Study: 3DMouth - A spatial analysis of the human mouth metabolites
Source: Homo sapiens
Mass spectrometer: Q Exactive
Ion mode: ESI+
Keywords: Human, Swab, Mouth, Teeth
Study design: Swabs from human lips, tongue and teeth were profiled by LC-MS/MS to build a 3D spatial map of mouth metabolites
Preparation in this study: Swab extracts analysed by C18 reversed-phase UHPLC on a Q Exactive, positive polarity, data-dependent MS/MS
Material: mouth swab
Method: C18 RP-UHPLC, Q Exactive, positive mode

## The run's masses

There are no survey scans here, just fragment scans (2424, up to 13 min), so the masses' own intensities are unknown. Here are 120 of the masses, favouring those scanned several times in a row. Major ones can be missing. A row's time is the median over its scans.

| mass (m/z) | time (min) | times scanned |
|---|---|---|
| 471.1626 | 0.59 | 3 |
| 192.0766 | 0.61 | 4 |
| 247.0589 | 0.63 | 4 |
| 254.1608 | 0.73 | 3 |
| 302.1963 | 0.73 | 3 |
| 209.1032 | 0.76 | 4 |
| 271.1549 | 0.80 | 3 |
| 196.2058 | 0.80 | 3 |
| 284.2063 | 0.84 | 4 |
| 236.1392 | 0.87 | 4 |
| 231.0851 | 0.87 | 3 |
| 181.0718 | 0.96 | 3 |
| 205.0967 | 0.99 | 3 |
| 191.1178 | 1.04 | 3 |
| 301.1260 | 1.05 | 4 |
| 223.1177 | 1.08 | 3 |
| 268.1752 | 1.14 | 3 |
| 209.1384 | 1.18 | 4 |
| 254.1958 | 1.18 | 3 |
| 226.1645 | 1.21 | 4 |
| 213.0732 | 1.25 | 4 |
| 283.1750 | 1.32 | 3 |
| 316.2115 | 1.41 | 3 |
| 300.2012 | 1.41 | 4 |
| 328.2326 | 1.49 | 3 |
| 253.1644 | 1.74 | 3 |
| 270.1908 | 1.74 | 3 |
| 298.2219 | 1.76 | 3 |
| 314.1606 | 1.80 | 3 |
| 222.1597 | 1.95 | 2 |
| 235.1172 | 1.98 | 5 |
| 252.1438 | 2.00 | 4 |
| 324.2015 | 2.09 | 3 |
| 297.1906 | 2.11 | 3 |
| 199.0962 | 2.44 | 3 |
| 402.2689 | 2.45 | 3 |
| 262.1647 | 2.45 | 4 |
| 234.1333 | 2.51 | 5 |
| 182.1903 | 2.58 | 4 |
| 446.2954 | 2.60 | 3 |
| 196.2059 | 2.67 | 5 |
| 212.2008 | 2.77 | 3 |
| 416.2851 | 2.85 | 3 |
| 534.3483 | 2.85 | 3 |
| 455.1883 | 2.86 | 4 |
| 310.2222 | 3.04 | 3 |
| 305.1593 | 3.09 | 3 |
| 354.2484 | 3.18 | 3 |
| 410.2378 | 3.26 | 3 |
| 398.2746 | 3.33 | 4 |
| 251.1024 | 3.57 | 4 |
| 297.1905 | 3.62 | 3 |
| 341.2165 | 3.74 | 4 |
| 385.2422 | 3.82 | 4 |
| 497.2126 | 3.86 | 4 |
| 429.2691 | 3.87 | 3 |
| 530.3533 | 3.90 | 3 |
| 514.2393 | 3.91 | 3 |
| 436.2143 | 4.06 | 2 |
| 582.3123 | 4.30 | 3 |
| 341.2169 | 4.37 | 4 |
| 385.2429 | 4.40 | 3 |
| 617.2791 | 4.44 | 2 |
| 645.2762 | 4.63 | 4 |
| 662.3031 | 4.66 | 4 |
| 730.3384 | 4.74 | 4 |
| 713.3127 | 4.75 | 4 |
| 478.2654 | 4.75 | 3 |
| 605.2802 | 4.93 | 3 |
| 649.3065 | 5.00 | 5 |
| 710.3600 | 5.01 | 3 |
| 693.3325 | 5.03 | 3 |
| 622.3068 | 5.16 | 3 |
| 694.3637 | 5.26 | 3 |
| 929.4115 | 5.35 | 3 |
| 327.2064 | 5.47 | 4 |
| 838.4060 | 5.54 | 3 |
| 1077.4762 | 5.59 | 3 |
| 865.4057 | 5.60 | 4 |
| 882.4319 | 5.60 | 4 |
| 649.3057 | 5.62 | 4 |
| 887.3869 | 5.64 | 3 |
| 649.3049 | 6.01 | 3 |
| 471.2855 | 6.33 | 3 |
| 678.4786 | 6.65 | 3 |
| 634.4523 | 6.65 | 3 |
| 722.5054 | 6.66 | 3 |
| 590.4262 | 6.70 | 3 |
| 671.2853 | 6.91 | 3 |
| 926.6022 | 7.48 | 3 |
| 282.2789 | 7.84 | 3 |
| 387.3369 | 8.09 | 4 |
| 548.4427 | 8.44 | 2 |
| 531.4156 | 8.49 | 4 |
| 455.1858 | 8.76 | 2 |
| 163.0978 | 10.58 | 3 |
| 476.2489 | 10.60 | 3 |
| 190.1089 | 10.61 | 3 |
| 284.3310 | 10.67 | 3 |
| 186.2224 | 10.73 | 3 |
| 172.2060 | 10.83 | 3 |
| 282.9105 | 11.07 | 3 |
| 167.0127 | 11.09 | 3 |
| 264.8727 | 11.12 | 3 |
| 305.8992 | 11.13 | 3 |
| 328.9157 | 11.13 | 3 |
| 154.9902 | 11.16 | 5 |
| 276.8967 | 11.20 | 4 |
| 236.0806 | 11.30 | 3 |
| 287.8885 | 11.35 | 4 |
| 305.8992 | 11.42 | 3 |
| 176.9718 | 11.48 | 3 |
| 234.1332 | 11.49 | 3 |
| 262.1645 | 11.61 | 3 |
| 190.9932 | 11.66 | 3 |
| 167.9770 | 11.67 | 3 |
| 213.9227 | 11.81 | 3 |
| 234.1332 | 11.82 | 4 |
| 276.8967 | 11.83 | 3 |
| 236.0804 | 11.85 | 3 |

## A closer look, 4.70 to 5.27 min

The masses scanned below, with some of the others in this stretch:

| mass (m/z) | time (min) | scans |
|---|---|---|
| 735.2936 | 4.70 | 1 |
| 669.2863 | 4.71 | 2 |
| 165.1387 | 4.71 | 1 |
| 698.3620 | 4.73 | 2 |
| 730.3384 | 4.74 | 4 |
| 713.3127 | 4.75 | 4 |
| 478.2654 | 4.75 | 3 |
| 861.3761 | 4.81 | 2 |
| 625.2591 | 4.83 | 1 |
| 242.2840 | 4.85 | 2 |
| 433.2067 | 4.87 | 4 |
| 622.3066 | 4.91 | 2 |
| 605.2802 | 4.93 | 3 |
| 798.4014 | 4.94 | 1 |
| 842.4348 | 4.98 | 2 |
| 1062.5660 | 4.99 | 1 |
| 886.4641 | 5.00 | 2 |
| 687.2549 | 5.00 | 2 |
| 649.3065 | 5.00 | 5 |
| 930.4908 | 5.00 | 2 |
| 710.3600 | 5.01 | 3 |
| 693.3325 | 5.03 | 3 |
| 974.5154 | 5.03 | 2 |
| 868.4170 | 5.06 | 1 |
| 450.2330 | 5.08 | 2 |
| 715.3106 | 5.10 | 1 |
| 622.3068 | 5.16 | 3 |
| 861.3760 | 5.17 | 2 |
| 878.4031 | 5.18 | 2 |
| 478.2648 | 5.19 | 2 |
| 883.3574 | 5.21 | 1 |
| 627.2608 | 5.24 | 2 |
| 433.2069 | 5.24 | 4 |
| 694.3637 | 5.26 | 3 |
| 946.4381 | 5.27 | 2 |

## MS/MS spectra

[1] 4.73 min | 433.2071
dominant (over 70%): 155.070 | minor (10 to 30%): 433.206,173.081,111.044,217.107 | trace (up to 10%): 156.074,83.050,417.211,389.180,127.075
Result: Tentatively 1,4,7,14,17,20-hexaoxacyclohexacosane-8,13,21,26-tetrone, O=C1CCCCC(=O)OCCOCCOC(=O)CCCCC(=O)OCCOCCO1 (C20H32O10, [M+H]+). (p = 0.67). Class: Carboxylic acids and derivatives.
Fragment ions:
- 83.050 = C5H7O+
- 111.044 = C6H7O2+
- 127.075 = C7H11O2+
- 217.107 = C10H17O5+
- 389.180 = C18H29O9+ (loss of C2H4O)
- 433.206 = precursor
Possible structures for C20H32O10 [M+H]+ (probability):
- 1,4,7,14,17,20-hexaoxacyclohexacosane-8,13,21,26-tetrone, O=C1CCCCC(=O)OCCOCCOC(=O)CCCCC(=O)OCCOCCO1 67%
- something else 33%

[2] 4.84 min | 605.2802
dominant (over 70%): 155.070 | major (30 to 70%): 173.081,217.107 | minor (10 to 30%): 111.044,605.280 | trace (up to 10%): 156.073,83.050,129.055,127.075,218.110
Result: Likely formula C28H44O14 ([M+H]+, ion C28H45O14+). (p = 0.71).
Fragment ions:
- 83.050 = C5H7O+
- 111.044 = C6H7O2+
- 127.075 = C7H11O2+
- 129.055 = C6H9O3+
- 217.107 = C10H17O5+
- 605.280 = precursor

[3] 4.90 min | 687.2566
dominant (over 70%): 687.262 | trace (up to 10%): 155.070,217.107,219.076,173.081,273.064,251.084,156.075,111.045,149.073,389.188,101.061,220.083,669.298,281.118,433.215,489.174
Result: Best ion formula, uncertain: C30H48KO15+. Another ion of the same compound would help confirm this. (p = 0.63).
Fragment ions:
- 101.061 = C5H9O2+
- 111.045 = C6H7O2+
- 149.073 = C8H14K+
- 217.107 = C10H17O5+
- 219.076 = C11H16KO2+
- 273.064 = C11H13O8+
- 489.174 = C20H34KO11+
- 687.262 = precursor

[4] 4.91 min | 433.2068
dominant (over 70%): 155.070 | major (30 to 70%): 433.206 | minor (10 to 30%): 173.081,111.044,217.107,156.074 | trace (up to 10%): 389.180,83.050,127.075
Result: Tentatively 1,4,7,14,17,20-hexaoxacyclohexacosane-8,13,21,26-tetrone, O=C1CCCCC(=O)OCCOCCOC(=O)CCCCC(=O)OCCOCCO1 (C20H32O10, [M+H]+). (p = 0.67). Class: Carboxylic acids and derivatives.
Fragment ions:
- 83.050 = C5H7O+
- 111.044 = C6H7O2+
- 127.075 = C7H11O2+
- 217.107 = C10H17O5+
- 389.180 = C18H29O9+ (loss of C2H4O)
- 433.206 = precursor
Possible structures for C20H32O10 [M+H]+ (probability):
- 1,4,7,14,17,20-hexaoxacyclohexacosane-8,13,21,26-tetrone, O=C1CCCCC(=O)OCCOCCOC(=O)CCCCC(=O)OCCOCCO1 67%
- something else 33%

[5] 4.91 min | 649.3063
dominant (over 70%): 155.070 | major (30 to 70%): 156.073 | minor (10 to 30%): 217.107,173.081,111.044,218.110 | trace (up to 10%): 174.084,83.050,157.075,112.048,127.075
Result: Best ion formula, uncertain: C30H49O15+. (p = 0.66).
Fragment ions:
- 83.050 = C5H7O+
- 111.044 = C6H7O2+
- 127.075 = C7H11O2+
- 217.107 = C10H17O5+
Possible structures for C30H48O15 [M+H]+ (probability):
- O=C1CCCCC(=O)OCCOCCOC(=O)CCCCC(=O)OCCOCCOC(=O)CCCCC(=O)OCCOCCO1 (in silico) 22%
- something else 78%

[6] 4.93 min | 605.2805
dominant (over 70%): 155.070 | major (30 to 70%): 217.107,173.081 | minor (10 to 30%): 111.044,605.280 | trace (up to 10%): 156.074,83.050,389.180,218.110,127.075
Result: Likely formula C28H44O14 ([M+H]+, ion C28H45O14+). (p = 0.71).
Fragment ions:
- 83.050 = C5H7O+
- 111.044 = C6H7O2+
- 127.075 = C7H11O2+
- 217.107 = C10H17O5+
- 389.180 = C18H29O9+
- 605.280 = precursor

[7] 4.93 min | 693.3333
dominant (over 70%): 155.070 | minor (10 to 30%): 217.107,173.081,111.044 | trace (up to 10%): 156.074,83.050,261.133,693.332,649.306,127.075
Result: Likely formula C32H52O16 ([M+H]+, ion C32H53O16+). (p = 0.77).
Fragment ions:
- 83.050 = C5H7O+
- 111.044 = C6H7O2+
- 127.075 = C7H11O2+
- 217.107 = C10H17O5+
- 261.133 = C12H21O6+
- 649.306 = C30H49O15+ (loss of C2H4O)
- 693.332 = precursor

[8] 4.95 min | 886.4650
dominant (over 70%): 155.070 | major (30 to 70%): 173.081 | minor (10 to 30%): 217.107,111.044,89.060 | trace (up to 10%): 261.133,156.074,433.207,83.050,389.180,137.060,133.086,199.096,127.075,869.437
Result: Best ion formula, uncertain: C40H72NO20+. (p = 0.84).
Fragment ions:
- 83.050 = C5H7O+
- 89.060 = C4H9O2+
- 111.044 = C6H7O2+
- 127.075 = C7H11O2+
- 137.060 = C8H9O2+
- 199.096 = C10H15O4+
- 217.107 = C10H17O5+
- 261.133 = C12H21O6+
- 869.437 = C40H69O20+ (loss of NH3)

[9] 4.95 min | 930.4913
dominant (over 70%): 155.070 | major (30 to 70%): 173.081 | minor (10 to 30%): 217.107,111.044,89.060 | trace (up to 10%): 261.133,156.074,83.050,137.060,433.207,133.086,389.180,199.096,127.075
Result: Best ion formula, uncertain: C42H76NO21+. (p = 0.58).
Fragment ions:
- 83.050 = C5H7O+
- 89.060 = C4H9O2+
- 111.044 = C6H7O2+
- 127.075 = C7H11O2+
- 137.060 = C8H9O2+
- 199.096 = C10H15O4+
- 217.107 = C10H17O5+
- 261.133 = C12H21O6+

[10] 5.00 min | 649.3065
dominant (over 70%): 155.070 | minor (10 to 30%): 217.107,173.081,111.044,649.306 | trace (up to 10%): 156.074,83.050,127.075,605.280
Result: Best ion formula, uncertain: C30H49O15+. (p = 0.66).
Fragment ions:
- 83.050 = C5H7O+
- 111.044 = C6H7O2+
- 127.075 = C7H11O2+
- 217.107 = C10H17O5+
- 605.280 = C28H45O14+ (loss of C2H4O)
- 649.306 = precursor
Possible structures for C30H48O15 [M+H]+ (probability):
- O=C1CCCCC(=O)OCCOCCOC(=O)CCCCC(=O)OCCOCCOC(=O)CCCCC(=O)OCCOCCO1 (in silico) 22%
- something else 78%

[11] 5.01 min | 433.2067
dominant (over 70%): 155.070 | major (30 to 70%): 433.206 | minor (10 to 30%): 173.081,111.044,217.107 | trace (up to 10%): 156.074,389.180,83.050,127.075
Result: Tentatively 1,4,7,14,17,20-hexaoxacyclohexacosane-8,13,21,26-tetrone, O=C1CCCCC(=O)OCCOCCOC(=O)CCCCC(=O)OCCOCCO1 (C20H32O10, [M+H]+). (p = 0.67). Class: Carboxylic acids and derivatives.
Fragment ions:
- 83.050 = C5H7O+
- 111.044 = C6H7O2+
- 127.075 = C7H11O2+
- 217.107 = C10H17O5+
- 389.180 = C18H29O9+ (loss of C2H4O)
- 433.206 = precursor
Possible structures for C20H32O10 [M+H]+ (probability):
- 1,4,7,14,17,20-hexaoxacyclohexacosane-8,13,21,26-tetrone, O=C1CCCCC(=O)OCCOCCOC(=O)CCCCC(=O)OCCOCCO1 67%
- something else 33%

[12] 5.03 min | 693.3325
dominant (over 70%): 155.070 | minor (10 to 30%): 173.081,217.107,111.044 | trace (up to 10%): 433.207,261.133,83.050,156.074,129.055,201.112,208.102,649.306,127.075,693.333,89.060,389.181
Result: Likely formula C32H52O16 ([M+H]+, ion C32H53O16+). (p = 0.77).
Fragment ions:
- 83.050 = C5H7O+
- 89.060 = C4H9O2+
- 111.044 = C6H7O2+
- 127.075 = C7H11O2+
- 129.055 = C6H9O3+
- 201.112 = C10H17O4+
- 217.107 = C10H17O5+
- 261.133 = C12H21O6+
- 389.181 = C18H29O9+
- 433.207 = C20H33O10+
- 649.306 = C30H49O15+ (loss of C2H4O)
- 693.333 = precursor

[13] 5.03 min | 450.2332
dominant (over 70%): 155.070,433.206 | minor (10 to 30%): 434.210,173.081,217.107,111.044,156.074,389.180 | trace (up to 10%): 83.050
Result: Likely 1,4,7,14,17,20-hexaoxacyclohexacosane-8,13,21,26-tetrone, O=C1CCCCC(=O)OCCOCCOC(=O)CCCCC(=O)OCCOCCO1 (C20H32O10, [M+NH4]+). (p = 0.74). Class: Carboxylic acids and derivatives.
Fragment ions:
- 83.050 = C5H7O+
- 111.044 = C6H7O2+
- 217.107 = C10H17O5+
- 389.180 = C18H29O9+ (loss of C2H7NO)
- 433.206 = C20H33O10+ (loss of NH3)
Possible structures for C20H32O10 [M+NH4]+ (probability):
- 1,4,7,14,17,20-hexaoxacyclohexacosane-8,13,21,26-tetrone, O=C1CCCCC(=O)OCCOCCOC(=O)CCCCC(=O)OCCOCCO1 74%
- something else 26%

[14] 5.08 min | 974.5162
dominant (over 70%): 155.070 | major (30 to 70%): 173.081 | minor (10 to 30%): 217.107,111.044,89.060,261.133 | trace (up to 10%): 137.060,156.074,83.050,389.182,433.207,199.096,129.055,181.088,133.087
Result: Best ion formula, uncertain: C44H80NO22+. A better scan would help confirm this. (p = 0.83).
Fragment ions:
- 83.050 = C5H7O+
- 89.060 = C4H9O2+
- 111.044 = C6H7O2+
- 129.055 = C6H9O3+
- 137.060 = C8H9O2+
- 199.096 = C10H15O4+
- 217.107 = C10H17O5+
- 261.133 = C12H21O6+
- 389.182 = C18H29O9+
- 433.207 = C20H33O10+

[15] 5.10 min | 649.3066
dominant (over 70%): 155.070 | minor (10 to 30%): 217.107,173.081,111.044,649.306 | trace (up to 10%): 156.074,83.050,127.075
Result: Best ion formula, uncertain: C30H49O15+. (p = 0.66).
Fragment ions:
- 83.050 = C5H7O+
- 111.044 = C6H7O2+
- 127.075 = C7H11O2+
- 217.107 = C10H17O5+
- 649.306 = precursor
Possible structures for C30H48O15 [M+H]+ (probability):
- O=C1CCCCC(=O)OCCOCCOC(=O)CCCCC(=O)OCCOCCOC(=O)CCCCC(=O)OCCOCCO1 (in silico) 22%
- something else 78%

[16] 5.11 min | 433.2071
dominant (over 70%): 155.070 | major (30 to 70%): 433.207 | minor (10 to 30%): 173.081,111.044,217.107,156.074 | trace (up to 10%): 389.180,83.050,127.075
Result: Tentatively 1,4,7,14,17,20-hexaoxacyclohexacosane-8,13,21,26-tetrone, O=C1CCCCC(=O)OCCOCCOC(=O)CCCCC(=O)OCCOCCO1 (C20H32O10, [M+H]+). (p = 0.67).
Fragment ions:
- 83.050 = C5H7O+
- 111.044 = C6H7O2+
- 127.075 = C7H11O2+
- 217.107 = C10H17O5+
- 389.180 = C18H29O9+ (loss of C2H4O)
- 433.207 = precursor
Possible structures for C20H32O10 [M+H]+ (probability):
- 1,4,7,14,17,20-hexaoxacyclohexacosane-8,13,21,26-tetrone, O=C1CCCCC(=O)OCCOCCOC(=O)CCCCC(=O)OCCOCCO1 67%
- something else 33%

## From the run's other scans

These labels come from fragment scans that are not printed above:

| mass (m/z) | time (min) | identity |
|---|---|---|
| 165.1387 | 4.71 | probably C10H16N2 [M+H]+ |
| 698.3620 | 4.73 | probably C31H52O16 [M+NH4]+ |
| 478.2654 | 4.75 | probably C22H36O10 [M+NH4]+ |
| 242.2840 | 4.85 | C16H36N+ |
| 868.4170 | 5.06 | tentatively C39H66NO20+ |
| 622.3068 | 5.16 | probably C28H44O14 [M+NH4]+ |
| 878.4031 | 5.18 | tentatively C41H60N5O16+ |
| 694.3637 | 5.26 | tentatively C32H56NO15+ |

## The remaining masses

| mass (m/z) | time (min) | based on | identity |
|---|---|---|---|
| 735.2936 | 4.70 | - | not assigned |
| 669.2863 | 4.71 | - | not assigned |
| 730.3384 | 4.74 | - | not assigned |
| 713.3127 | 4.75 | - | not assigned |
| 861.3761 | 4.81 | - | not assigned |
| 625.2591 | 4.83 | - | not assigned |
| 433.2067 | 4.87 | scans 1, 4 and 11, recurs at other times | tentatively 1,4,7,14,17,20-hexaoxacyclohexacosane-8,13,21,26-tetrone, C20H32O10 [M+H]+, usually a lab contaminant (perhaps background, or a peak's tail) |
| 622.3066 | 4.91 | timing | probably [M+NH4]+ of the molecule that gives 605.2802 (C28H44O14) |
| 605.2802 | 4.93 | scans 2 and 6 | probably C28H44O14 [M+H]+ |
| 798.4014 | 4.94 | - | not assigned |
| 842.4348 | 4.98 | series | probably a PEG-type polymer or detergent, one of a series with steps of C2H4O |
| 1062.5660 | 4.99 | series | probably a PEG-type polymer or detergent, one of a series with steps of C2H4O |
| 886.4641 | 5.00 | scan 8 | tentatively C40H72NO20+, in a PEG-type series, so probably a contaminant |
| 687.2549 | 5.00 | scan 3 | tentatively C30H48KO15+ |
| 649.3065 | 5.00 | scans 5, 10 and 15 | tentatively C30H49O15+ |
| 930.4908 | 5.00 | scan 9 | tentatively C42H76NO21+, in a PEG-type series, so probably a contaminant |
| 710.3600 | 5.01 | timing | probably [M+NH4]+ of the molecule that gives 693.3325 (C32H52O16) |
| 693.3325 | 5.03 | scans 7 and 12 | probably C32H52O16 [M+H]+ |
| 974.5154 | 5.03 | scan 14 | tentatively C44H80NO22+, in a PEG-type series, so probably a contaminant |
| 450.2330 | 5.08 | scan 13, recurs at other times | likely 1,4,7,14,17,20-hexaoxacyclohexacosane-8,13,21,26-tetrone, C20H32O10 [M+NH4]+, usually a lab contaminant (perhaps background, or a peak's tail) |
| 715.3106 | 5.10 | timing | probably [M+Na]+ of the molecule that gives 693.3325 (C32H52O16) |
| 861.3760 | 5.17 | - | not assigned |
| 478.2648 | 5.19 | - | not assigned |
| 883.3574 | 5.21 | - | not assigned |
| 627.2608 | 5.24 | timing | probably [M+Na]+ of the molecule that gives 622.3068 (C28H44O14) |
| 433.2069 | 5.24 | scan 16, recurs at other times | tentatively 1,4,7,14,17,20-hexaoxacyclohexacosane-8,13,21,26-tetrone, C20H32O10 [M+H]+, usually a lab contaminant (perhaps background, or a peak's tail) |
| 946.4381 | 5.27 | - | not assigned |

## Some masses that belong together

- At 4.93 min, 2 masses probably come from one molecule, C28H44O14: 605.2802 [M+H]+ and 622.3066 [M+NH4]+.
- At 5.03 min, 3 masses probably come from one molecule, C32H52O16: 693.3325 [M+H]+, 715.3106 [M+Na]+ and 710.3600 [M+NH4]+.
- At 5.16 min, 2 masses probably come from one molecule, C28H44O14: 622.3068 [M+NH4]+ and 627.2608 [M+Na]+.